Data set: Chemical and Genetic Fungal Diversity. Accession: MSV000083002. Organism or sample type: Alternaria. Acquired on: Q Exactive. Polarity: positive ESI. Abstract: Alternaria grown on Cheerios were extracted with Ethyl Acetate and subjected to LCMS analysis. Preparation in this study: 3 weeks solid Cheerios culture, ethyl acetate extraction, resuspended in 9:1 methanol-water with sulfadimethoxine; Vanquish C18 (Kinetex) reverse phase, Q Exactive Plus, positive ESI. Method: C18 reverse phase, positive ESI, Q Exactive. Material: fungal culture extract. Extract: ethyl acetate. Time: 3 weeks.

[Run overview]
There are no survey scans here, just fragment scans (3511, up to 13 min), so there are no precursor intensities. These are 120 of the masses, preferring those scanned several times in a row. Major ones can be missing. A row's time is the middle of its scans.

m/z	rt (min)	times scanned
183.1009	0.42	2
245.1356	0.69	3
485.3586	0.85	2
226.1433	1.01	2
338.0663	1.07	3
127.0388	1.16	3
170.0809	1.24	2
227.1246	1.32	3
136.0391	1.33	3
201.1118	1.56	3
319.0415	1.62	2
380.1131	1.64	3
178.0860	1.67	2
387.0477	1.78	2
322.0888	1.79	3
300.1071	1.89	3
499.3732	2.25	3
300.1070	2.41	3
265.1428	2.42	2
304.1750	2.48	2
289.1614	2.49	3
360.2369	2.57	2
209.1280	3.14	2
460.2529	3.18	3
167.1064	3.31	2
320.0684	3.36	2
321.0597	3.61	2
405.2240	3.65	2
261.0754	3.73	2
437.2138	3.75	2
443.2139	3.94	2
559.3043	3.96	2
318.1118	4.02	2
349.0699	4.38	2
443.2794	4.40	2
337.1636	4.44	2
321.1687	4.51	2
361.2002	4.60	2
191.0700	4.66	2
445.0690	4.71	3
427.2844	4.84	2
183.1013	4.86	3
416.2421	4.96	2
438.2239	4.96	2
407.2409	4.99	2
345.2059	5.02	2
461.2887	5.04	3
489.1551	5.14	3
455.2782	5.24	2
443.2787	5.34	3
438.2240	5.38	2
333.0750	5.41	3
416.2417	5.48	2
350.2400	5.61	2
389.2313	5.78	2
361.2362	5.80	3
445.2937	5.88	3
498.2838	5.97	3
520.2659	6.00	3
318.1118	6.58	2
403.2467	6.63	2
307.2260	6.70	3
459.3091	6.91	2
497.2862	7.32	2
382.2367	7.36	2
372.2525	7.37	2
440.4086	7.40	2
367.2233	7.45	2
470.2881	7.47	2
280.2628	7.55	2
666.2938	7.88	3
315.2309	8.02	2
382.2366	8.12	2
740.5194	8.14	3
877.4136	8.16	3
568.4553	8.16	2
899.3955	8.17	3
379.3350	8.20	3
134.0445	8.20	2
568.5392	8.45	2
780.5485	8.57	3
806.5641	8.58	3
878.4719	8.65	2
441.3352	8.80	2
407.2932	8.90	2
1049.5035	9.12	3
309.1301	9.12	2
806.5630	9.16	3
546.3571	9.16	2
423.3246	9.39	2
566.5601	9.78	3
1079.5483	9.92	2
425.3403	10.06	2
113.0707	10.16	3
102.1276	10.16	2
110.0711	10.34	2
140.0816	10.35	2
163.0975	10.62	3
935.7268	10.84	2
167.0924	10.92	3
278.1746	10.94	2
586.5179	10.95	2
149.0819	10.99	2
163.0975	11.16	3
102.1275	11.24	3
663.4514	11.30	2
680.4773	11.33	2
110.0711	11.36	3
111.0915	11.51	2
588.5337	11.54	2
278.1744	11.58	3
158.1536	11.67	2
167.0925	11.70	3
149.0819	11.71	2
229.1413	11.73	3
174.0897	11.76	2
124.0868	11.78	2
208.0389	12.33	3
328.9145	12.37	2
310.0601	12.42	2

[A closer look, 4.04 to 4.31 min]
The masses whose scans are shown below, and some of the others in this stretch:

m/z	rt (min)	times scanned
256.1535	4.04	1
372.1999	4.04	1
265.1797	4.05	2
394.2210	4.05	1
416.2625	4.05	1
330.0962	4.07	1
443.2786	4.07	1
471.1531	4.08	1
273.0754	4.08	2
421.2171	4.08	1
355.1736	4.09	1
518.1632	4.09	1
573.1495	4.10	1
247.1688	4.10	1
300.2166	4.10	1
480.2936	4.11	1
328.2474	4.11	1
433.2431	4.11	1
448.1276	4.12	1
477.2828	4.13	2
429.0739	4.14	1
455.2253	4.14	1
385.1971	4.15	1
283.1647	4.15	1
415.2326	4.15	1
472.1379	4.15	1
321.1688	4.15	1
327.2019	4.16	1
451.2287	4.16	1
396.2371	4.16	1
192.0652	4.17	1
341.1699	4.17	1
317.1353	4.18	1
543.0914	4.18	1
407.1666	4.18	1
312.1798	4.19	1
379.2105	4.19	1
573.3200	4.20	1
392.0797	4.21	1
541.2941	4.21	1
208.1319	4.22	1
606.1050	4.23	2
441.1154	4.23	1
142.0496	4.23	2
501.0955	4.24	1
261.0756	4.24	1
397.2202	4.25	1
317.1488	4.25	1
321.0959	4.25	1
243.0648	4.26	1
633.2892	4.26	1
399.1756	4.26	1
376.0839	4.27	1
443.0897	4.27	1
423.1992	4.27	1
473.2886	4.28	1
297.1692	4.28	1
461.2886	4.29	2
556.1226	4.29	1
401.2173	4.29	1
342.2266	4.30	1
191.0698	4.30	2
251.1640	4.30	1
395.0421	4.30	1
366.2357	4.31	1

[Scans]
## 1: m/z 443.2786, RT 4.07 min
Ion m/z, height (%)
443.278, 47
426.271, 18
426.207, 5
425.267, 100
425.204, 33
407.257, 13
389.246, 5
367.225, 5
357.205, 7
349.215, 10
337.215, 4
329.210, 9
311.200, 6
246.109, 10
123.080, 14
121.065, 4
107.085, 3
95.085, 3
C27H39O5+; most likely C27H38O5 as [M+H]+. No structure assigned. (p = 0.79).
Peak assignments: 123.080 = C8H11O+; 311.200 = C21H27O2+; 329.210 = C21H29O3+; 349.215 = C24H29O2+; 357.205 = C22H29O4+; 367.225 = C24H31O3+; 389.246 = C27H33O2+; 407.257 = C27H35O3+; 425.267 = C27H37O4+; 443.278 = C27H39O5+ precursor

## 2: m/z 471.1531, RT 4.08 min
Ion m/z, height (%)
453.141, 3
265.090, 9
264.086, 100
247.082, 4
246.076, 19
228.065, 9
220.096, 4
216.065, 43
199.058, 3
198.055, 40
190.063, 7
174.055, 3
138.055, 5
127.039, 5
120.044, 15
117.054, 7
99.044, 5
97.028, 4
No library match. Candidate ion formulas, none certain: C19H27N4O8S+ 0.29. Small ions: 138.055 C7H8NO2+, 117.054 C5H9O3+.

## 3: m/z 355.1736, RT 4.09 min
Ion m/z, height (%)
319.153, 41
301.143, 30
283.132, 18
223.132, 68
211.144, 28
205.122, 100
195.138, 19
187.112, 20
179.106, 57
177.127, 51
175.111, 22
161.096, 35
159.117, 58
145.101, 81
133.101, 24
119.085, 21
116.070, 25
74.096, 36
C18H27O7+; most likely C18H26O7 as [M+H]+. No structure assigned. (p = 0.85).
Peak assignments: 119.085 = C9H11+; 133.101 = C10H13+; 145.101 = C11H13+; 159.117 = C12H15+; 161.096 = C11H13O+; 175.111 = C12H15O+; 177.127 = C12H17O+; 179.106 = C11H15O2+; 187.112 = C13H15O+; 195.138 = C12H19O2+; 205.122 = C13H17O2+; 223.132 = C13H19O3+; 283.132 = C18H19O3+; 301.143 = C18H21O4+; 319.153 = C18H23O5+

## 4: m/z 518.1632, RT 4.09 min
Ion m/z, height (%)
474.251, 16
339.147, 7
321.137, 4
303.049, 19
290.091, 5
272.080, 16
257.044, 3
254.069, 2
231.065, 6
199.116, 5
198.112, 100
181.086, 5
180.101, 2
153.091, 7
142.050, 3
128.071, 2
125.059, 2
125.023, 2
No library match. Formula: undetermined. Small ions: 153.091 C9H13O2+.

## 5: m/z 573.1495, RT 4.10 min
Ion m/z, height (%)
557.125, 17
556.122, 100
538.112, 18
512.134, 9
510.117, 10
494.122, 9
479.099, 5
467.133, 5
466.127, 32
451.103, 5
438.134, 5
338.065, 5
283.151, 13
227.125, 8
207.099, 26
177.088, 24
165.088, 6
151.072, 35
C30H25N2O10+; most likely C30H21NO10 as [M+NH4]+. No structure assigned. (p = 0.94).
Peak assignments: 338.065 = C18H12NO6+; 438.134 = C27H20NO5+; 451.103 = C24H19O9+; 466.127 = C28H20NO6+; 494.122 = C29H20NO7+; 510.117 = C29H20NO8+; 512.134 = C29H22NO8+; 538.112 = C30H20NO9+; 556.122 = C30H22NO10+

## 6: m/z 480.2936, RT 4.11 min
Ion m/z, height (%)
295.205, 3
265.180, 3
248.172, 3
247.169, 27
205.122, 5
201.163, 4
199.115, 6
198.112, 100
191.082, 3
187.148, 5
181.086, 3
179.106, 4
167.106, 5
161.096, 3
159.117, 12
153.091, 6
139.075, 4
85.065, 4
Best ion formula, uncertain: C26H42NO7+. This scan alone may not settle the call. (p = 0.74).
Peak assignments: 153.091 = C9H13O2+; 159.117 = C12H15+; 167.106 = C10H15O2+; 187.148 = C14H19+; 198.112 = C10H16NO3+; 205.122 = C13H17O2+; 247.169 = C16H23O2+

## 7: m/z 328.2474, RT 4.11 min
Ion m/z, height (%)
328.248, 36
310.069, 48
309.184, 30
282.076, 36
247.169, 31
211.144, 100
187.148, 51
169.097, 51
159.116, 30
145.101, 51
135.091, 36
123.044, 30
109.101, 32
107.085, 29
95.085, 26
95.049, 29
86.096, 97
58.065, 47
Best ion formula, uncertain: C18H34NO4+. (p = 0.73).
Peak assignments: 95.049 = C6H7O+; 95.085 = C7H11+; 107.085 = C8H11+; 109.101 = C8H13+; 123.044 = C7H7O2+; 145.101 = C11H13+; 159.116 = C12H15+; 247.169 = C16H23O2+; 328.248 = C18H34NO4+ precursor

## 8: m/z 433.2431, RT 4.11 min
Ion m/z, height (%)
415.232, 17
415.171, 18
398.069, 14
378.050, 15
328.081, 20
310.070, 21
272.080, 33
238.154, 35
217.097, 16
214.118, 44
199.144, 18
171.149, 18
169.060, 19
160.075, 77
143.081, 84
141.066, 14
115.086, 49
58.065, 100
Tentatively CC(C)CC1NC(=O)C(C)N(C)C(=O)CNC(=O)C(C(O)c2ccccc2)N(C)C1=O or a related isomer (C22H32N4O5, [M+H]+). (p = 0.52). Class: Carboxylic acids and derivatives.
Chance of each structure for C22H32N4O5 [M+H]+: CC(C)CC1NC(=O)C(C)N(C)C(=O)CNC(=O)C(C(O)c2ccccc2)N(C)C1=O 0.35; something else 0.65
Peak assignments: 58.065 = C3H8N+; 115.086 = C5H11N2O+; 141.066 = C6H9N2O2+; 143.081 = C6H11N2O2+; 160.075 = C10H10NO+; 169.060 = C7H9N2O3+; 171.149 = C9H19N2O+; 199.144 = C10H19N2O2+; 214.118 = C9H16N3O3+; 217.097 = C12H13N2O2+; 238.154 = C12H20N3O2+

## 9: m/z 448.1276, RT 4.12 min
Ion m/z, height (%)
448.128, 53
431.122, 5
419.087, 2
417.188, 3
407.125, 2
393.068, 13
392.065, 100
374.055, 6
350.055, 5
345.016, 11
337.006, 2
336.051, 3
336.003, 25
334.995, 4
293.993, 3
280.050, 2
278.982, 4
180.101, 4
Reads as metal adduct ion. (p = 0.50)

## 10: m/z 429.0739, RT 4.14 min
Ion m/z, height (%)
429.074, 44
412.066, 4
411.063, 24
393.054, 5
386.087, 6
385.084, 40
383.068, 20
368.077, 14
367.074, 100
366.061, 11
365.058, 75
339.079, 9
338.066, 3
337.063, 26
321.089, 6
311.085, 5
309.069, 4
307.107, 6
C20H17N2O7S+; most likely C20H16N2O7S as [M+H]+. No structure assigned. (p = 0.77).
Peak assignments: 307.107 = C18H15N2O3+; 311.085 = C17H15N2O2S+; 337.063 = C18H13N2O3S+; 339.079 = C18H15N2O3S+; 365.058 = C19H13N2O4S+; 367.074 = C19H15N2O4S+; 383.068 = C19H15N2O5S+; 385.084 = C19H17N2O5S+; 393.054 = C20H13N2O5S+; 411.063 = C20H15N2O6S+; 429.074 = C20H17N2O7S+ precursor

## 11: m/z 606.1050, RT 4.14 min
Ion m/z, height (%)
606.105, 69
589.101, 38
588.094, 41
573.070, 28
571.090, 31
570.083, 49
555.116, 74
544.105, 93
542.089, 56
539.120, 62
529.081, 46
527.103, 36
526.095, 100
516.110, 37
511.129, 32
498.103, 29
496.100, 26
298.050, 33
Best ion formula, uncertain: C30H24NO11S+. Another ion of the same compound would help confirm this. (p = 0.53).
Peak assignments: 496.100 = C28H18NO8+; 498.103 = C24H20NO11+; 516.110 = C28H22NO7S+; 526.095 = C29H20NO7S+; 527.103 = C29H21NO7S+•; 529.081 = C28H19NO8S+•; 539.120 = C30H21NO9+•; 542.089 = C29H20NO8S+; 544.105 = C29H22NO8S+; 555.116 = C30H21NO10+•; 570.083 = C30H20NO9S+; 573.070 = C29H19NO10S+•; 588.094 = C30H22NO10S+; 589.101 = C30H23NO10S+•; 606.105 = C30H24NO11S+ precursor

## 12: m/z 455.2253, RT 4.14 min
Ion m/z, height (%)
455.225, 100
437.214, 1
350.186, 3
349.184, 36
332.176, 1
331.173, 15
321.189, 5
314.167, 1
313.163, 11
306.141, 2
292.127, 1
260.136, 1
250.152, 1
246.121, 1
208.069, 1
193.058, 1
Appears at about the same time as scan 8, and the two masses fit one molecule, C22H32N4O5, as [M+H]+ there and [M+Na]+ here. Tentatively CC(C)CC1NC(=O)C(C)N(C)C(=O)CNC(=O)C(C(O)c2ccccc2)N(C)C1=O or a related isomer (C22H32N4O5, [M+Na]+). (p = 0.52).
Peak assignments: 306.141 = C13H21N3NaO4+; 313.163 = C15H22N4NaO2+; 321.189 = C14H26N4NaO3+; 331.173 = C15H24N4NaO3+; 349.184 = C15H26N4NaO4+; 455.225 = C22H32N4NaO5+ precursor

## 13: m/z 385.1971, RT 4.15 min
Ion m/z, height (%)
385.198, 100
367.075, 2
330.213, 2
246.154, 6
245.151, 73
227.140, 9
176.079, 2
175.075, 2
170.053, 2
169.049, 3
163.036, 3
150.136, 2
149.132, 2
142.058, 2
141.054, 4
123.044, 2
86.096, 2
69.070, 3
C21H30NaO5+; most likely C21H30O5 as [M+Na]+. No structure assigned. (p = 0.85).
Peak assignments: 141.054 = C7H9O3+; 227.140 = C14H20NaO+; 245.151 = C14H22NaO2+; 385.198 = C21H30NaO5+ precursor

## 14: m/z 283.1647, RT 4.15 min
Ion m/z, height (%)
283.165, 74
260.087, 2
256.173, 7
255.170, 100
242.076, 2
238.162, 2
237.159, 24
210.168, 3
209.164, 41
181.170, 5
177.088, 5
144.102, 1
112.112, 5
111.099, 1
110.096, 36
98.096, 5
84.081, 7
C14H23N2O4+; most likely C14H22N2O4 as [M+H]+. No structure assigned. (p = 0.86).
Peak assignments: 84.081 = C5H10N+; 98.096 = C6H12N+; 110.096 = C7H12N+; 112.112 = C7H14N+; 181.170 = C11H21N2+; 209.164 = C12H21N2O+; 237.159 = C13H21N2O2+; 255.170 = C13H23N2O3+; 283.165 = C14H23N2O4+ precursor

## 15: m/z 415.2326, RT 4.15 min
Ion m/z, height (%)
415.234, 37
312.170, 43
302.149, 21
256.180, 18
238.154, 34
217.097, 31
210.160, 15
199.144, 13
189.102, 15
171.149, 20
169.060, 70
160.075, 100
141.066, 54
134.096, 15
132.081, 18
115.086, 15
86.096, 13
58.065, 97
Tentatively Tentoxin, CC(C)CC1NC(=O)C(C)N(C)C(=O)CNC(=O)C(=Cc2ccccc2)N(C)C1=O or a related isomer (C22H30N4O4, [M+H]+). (p = 0.67).
Peak assignments: 58.065 = C3H8N+; 86.096 = C5H12N+; 115.086 = C5H11N2O+; 132.081 = C9H10N+; 134.096 = C9H12N+; 141.066 = C6H9N2O2+; 160.075 = C10H10NO+; 169.060 = C7H9N2O3+; 171.149 = C9H19N2O+; 189.102 = C11H13N2O+; 199.144 = C10H19N2O2+; 210.160 = C11H20N3O+; 217.097 = C12H13N2O2+; 238.154 = C12H20N3O2+; 256.180 = C16H22N3+; 302.149 = C16H20N3O3+; 312.170 = C18H22N3O2+; 415.234 = C22H31N4O4+ precursor

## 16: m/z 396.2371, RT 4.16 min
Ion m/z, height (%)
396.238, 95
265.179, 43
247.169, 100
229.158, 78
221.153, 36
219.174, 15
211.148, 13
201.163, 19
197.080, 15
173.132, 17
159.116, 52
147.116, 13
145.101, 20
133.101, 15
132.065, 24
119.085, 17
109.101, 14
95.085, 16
Composition C21H34NO6+; not identified further. (p = 0.99).
Peak assignments: 95.085 = C7H11+; 109.101 = C8H13+; 119.085 = C9H11+; 132.065 = C5H10NO3+; 133.101 = C10H13+; 145.101 = C11H13+; 147.116 = C11H15+; 159.116 = C12H15+; 173.132 = C13H17+; 197.080 = C10H13O4+; 201.163 = C15H21+; 211.148 = C16H19+; 219.174 = C15H23O+; 221.153 = C14H21O2+; 229.158 = C16H21O+; 247.169 = C16H23O2+; 265.179 = C16H25O3+; 396.238 = C21H34NO6+ precursor

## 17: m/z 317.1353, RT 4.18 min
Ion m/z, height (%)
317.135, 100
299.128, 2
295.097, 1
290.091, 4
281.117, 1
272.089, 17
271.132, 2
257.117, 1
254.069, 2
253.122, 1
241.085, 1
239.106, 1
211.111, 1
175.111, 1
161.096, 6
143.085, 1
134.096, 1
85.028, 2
Composition C16H22NaO5+; not identified further. Another ion of the same compound would help confirm this.

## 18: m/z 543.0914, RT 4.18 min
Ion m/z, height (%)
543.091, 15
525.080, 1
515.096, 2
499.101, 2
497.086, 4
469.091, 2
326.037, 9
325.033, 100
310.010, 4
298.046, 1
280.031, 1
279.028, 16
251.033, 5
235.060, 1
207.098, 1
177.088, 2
C29H19O11+ fits the precursor's mass; [M+H]+ of C29H18O11. Structure not assigned.
Peak assignments: 325.033 = C17H9O7+; 543.091 = C29H19O11+ precursor

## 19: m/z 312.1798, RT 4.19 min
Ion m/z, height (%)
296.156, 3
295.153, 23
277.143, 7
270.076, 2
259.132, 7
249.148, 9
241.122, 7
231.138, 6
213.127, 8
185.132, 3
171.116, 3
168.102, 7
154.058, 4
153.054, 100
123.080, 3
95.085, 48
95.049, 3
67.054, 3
C16H26NO5+; most likely C16H22O5 as [M+NH4]+. No structure assigned. (p = 0.97).
Peak assignments: 95.085 = C7H11+; 153.054 = C8H9O3+; 168.102 = C9H14NO2+; 213.127 = C15H17O+; 231.138 = C15H19O2+; 241.122 = C16H17O2+; 249.148 = C15H21O3+; 259.132 = C16H19O3+; 277.143 = C16H21O4+; 295.153 = C16H23O5+

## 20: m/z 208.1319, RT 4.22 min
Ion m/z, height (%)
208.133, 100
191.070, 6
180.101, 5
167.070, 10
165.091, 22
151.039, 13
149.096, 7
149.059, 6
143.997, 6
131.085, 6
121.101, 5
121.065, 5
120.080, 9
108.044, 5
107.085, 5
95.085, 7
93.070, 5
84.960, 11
Best ion formula, uncertain: C12H18NO2+. (p = 0.52).
Peak assignments: 93.070 = C7H9+; 95.085 = C7H11+; 107.085 = C8H11+; 108.044 = C6H6NO+; 120.080 = C8H10N+; 121.065 = C8H9O+; 121.101 = C9H13+; 131.085 = C10H11+; 149.059 = C9H9O2+; 149.096 = C10H13O+; 165.091 = C10H13O2+; 180.101 = C10H14NO2+; 208.133 = C12H18NO2+ precursor

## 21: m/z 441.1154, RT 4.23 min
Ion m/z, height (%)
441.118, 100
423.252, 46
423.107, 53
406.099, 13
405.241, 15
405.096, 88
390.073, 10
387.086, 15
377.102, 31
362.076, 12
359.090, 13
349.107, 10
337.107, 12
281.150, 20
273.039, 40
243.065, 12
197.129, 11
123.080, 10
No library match. Formula: undetermined. Small ions: 123.080 C8H11O+.

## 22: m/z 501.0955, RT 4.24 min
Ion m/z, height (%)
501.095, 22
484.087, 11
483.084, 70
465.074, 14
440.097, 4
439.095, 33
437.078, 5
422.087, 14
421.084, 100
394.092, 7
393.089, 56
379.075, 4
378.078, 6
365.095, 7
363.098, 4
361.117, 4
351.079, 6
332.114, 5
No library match. Candidate ion formulas, none certain: C23H21N2O9S+ 0.59. If C23H21N2O9S+: assigned ions: 483.084 C23H19N2O8S+, 465.074 C23H17N2O7S+, 439.095 C22H19N2O6S+, 437.078 C22H17N2O6S+, 421.084 C22H17N2O5S+, 393.089 C21H17N2O4S+, 379.075 C20H15N2O4S+, 378.078 C21H16NO4S+, 365.095 C20H17N2O3S+, 361.117 C21H17N2O4+, 351.079 C19H15N2O3S+. Losses from the precursor: H2O to 483.084, 2 H2O to 465.074.

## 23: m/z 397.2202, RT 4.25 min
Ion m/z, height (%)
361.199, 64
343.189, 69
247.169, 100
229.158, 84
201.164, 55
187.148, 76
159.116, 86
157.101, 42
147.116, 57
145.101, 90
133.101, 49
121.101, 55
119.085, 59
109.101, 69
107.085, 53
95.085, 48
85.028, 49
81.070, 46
Composition C21H33O7+; not identified further. Another ion of the same compound would help confirm this. (p = 0.91).
Peak assignments: 81.070 = C6H9+; 85.028 = C4H5O2+; 95.085 = C7H11+; 107.085 = C8H11+; 109.101 = C8H13+; 119.085 = C9H11+; 121.101 = C9H13+; 133.101 = C10H13+; 145.101 = C11H13+; 147.116 = C11H15+; 157.101 = C12H13+; 159.116 = C12H15+; 187.148 = C14H19+; 201.164 = C15H21+; 229.158 = C16H21O+; 247.169 = C16H23O2+; 343.189 = C21H27O4+; 361.199 = C21H29O5+

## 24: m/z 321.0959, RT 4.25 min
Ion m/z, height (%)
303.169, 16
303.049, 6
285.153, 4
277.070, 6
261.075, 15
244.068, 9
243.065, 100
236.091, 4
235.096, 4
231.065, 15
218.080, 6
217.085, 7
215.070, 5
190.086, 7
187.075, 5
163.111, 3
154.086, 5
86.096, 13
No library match. Formula: undetermined. Losses from the precursor: C2H4O2 to 261.075. Small ions: 86.096 C5H12N+.

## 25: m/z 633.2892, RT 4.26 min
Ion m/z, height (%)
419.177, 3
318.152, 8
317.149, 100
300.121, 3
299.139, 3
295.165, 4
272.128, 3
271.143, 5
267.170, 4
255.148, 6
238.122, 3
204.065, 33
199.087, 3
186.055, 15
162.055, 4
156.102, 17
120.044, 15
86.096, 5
Best ion formula, uncertain: C34H41N4O8+. Another ion of the same compound would help confirm this. (p = 0.52).
Peak assignments: 86.096 = C5H12N+; 120.044 = C7H6NO+; 156.102 = C8H14NO2+; 162.055 = C9H8NO2+; 186.055 = C11H8NO2+; 204.065 = C11H10NO3+; 255.148 = C16H19N2O+; 271.143 = C16H19N2O2+; 295.165 = C15H23N2O4+; 317.149 = C17H21N2O4+

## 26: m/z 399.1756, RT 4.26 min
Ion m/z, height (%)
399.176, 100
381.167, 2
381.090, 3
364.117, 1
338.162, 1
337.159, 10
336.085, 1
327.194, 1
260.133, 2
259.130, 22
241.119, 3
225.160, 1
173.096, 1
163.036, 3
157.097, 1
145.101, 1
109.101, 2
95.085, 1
Best ion formula, uncertain: C21H28NaO6+. This scan alone may not settle the call. (p = 0.79).
Peak assignments: 95.085 = C7H11+; 109.101 = C8H13+; 145.101 = C11H13+; 163.036 = C7H8NaO3+; 173.096 = C12H13O+; 241.119 = C14H18NaO2+; 259.130 = C14H20NaO3+; 381.167 = C21H26NaO5+; 399.176 = C21H28NaO6+ precursor

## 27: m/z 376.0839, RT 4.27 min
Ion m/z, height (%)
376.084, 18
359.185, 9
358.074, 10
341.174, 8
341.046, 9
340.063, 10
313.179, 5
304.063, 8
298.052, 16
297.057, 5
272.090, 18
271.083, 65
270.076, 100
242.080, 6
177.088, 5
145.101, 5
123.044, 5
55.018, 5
Best ion formula, uncertain: C18H18NO6S+. (p = 0.56).
Peak assignments: 55.018 = C3H3O+; 123.044 = C7H7O2+; 145.101 = C11H13+; 242.080 = C14H12NO3+; 270.076 = C15H12NO4+; 271.083 = C15H13NO4+•; 272.090 = C15H14NO4+; 297.057 = C17H13O3S+; 298.052 = C16H12NO3S+; 304.063 = C15H14NO4S+; 340.063 = C18H14NO4S+; 358.074 = C18H16NO5S+; 376.084 = C18H18NO6S+ precursor

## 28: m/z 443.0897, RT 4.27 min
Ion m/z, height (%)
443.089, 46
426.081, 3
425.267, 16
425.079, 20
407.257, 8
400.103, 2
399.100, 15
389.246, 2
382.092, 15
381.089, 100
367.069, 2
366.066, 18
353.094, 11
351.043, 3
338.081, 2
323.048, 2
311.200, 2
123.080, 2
C21H19N2O7S+; most likely C21H18N2O7S as [M+H]+. No structure assigned. (p = 0.82).
Peak assignments: 353.094 = C19H17N2O3S+; 366.066 = C19H14N2O4S+•; 381.089 = C20H17N2O4S+; 399.100 = C20H19N2O5S+; 425.079 = C21H17N2O6S+; 443.089 = C21H19N2O7S+ precursor

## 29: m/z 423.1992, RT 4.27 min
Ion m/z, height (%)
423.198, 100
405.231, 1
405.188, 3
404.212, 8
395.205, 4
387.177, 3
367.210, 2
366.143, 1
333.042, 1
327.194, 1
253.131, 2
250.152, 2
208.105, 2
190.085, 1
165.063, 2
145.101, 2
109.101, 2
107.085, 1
C20H32NaO8+; most likely C20H32O8 as [M+Na]+. No structure assigned. This scan alone may not settle the call. (p = 0.72).
Peak assignments: 107.085 = C8H11+; 109.101 = C8H13+; 145.101 = C11H13+; 395.205 = C19H32NaO7+; 405.188 = C20H30NaO7+; 423.198 = C20H32NaO8+ precursor

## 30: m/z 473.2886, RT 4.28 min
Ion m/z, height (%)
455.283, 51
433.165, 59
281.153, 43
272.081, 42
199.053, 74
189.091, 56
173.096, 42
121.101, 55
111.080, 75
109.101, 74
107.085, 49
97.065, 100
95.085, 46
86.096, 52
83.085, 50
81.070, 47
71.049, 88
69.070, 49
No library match. Formula: undetermined. Small ions: 121.101 C9H13+, 111.080 C7H11O+, 109.101 C8H13+, 107.085 C8H11+, 97.065 C6H9O+, 95.085 C7H11+, 86.096 C5H12N+, 83.085 C6H11+, 81.070 C6H9+, 71.049 C4H7O+, 69.070 C5H9+.

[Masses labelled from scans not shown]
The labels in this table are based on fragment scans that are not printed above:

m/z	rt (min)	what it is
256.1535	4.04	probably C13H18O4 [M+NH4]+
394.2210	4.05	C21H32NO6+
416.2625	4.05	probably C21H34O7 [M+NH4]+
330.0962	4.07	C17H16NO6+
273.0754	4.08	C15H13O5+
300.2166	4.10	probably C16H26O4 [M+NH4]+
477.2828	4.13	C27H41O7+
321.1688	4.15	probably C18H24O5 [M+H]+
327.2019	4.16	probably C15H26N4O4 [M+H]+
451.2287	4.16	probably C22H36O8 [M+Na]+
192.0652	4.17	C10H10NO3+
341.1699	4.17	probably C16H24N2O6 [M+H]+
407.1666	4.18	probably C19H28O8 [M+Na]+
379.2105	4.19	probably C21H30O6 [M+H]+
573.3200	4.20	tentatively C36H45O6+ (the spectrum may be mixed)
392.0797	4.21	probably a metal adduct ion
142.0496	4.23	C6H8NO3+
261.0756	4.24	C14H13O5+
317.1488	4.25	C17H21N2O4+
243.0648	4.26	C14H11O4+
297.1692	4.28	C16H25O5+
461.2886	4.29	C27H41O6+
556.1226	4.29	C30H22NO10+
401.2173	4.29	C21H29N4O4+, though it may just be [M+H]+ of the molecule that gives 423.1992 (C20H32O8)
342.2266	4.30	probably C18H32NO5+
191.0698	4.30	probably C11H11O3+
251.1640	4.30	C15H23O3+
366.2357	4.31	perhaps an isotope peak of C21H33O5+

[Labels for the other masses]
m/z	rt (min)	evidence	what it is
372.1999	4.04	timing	probably [M+NH4]+ of the molecule that gives 355.1736 (C18H26O7)
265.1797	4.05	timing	probably [M+H-H2O]+ of the molecule that gives 300.2166 (C16H26O4)
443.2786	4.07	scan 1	probably C27H38O5 [M+H]+
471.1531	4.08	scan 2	no label
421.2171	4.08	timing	probably [M+Na]+ of the molecule that gives 416.2625 (C21H34O7)
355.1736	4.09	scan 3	probably C18H26O7 [M+H]+
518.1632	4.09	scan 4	no label
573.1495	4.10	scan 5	probably C30H21NO10 [M+NH4]+
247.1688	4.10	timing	probably [M+H-2H2O]+ of the molecule that gives 300.2166 (C16H26O4)
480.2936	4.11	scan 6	tentatively C26H42NO7+
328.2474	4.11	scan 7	tentatively C18H34NO4+
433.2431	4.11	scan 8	tentatively CC(C)CC1NC(=O)C(C)N(C)C(=O)CNC(=O)C(C(O)c2ccccc2)N(C)C1=O or an isomer, C22H32N4O5 [M+H]+
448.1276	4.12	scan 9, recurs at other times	probably a metal adduct ion (perhaps background, or a peak's tail)
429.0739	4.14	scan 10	probably C20H16N2O7S [M+H]+
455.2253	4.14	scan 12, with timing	probably [M+Na]+ of the molecule that gives 433.2431 (C22H32N4O5)
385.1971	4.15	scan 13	probably C21H30O5 [M+Na]+
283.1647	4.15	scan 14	probably C14H22N2O4 [M+H]+
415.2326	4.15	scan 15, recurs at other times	tentatively Tentoxin or an isomer, C22H30N4O4 [M+H]+ (perhaps background, or a peak's tail)
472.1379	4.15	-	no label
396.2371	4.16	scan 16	C21H34NO6+
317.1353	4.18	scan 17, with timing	probably [M+Na]+ of the molecule that gives 312.1798 (C16H22O5)
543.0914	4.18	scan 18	probably C29H18O11 [M+H]+
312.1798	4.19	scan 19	probably C16H22O5 [M+NH4]+
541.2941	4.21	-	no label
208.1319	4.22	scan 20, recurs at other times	tentatively C12H18NO2+ (perhaps background, or a peak's tail)
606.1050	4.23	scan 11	tentatively C30H24NO11S+
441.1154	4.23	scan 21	no label
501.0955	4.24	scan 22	no label
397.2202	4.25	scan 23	probably C21H33O7+
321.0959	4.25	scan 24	no label
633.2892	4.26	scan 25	tentatively C34H41N4O8+
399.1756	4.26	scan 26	tentatively C21H28NaO6+
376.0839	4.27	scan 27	tentatively C18H18NO6S+
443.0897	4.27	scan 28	probably C21H18N2O7S [M+H]+
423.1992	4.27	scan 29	probably C20H32O8 [M+Na]+
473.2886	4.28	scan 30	no label
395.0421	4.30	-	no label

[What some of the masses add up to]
- At 4.05 min, 2 masses probably come from one molecule, C21H34O7: 416.2625 [M+NH4]+ and 421.2171 [M+Na]+.
- At 4.09 min, 2 masses probably come from one molecule, C18H26O7: 355.1736 [M+H]+ and 372.1999 [M+NH4]+.
- At 4.10 min, 3 masses probably come from one molecule, C16H26O4: 300.2166 [M+NH4]+, 265.1797 [M+H-H2O]+ and 247.1688 [M+H-2H2O]+.
- At 4.11 min, 2 masses probably come from one molecule, tentatively CC(C)CC1NC(=O)C(C)N(C)C(=O)CNC(=O)C(C(O)c2ccccc2)N(C)C1=O or an isomer (C22H32N4O5): 433.2431 [M+H]+ and 455.2253 [M+Na]+.
- At 4.19 min, 2 masses probably come from one molecule, C16H22O5: 312.1798 [M+NH4]+ and 317.1353 [M+Na]+.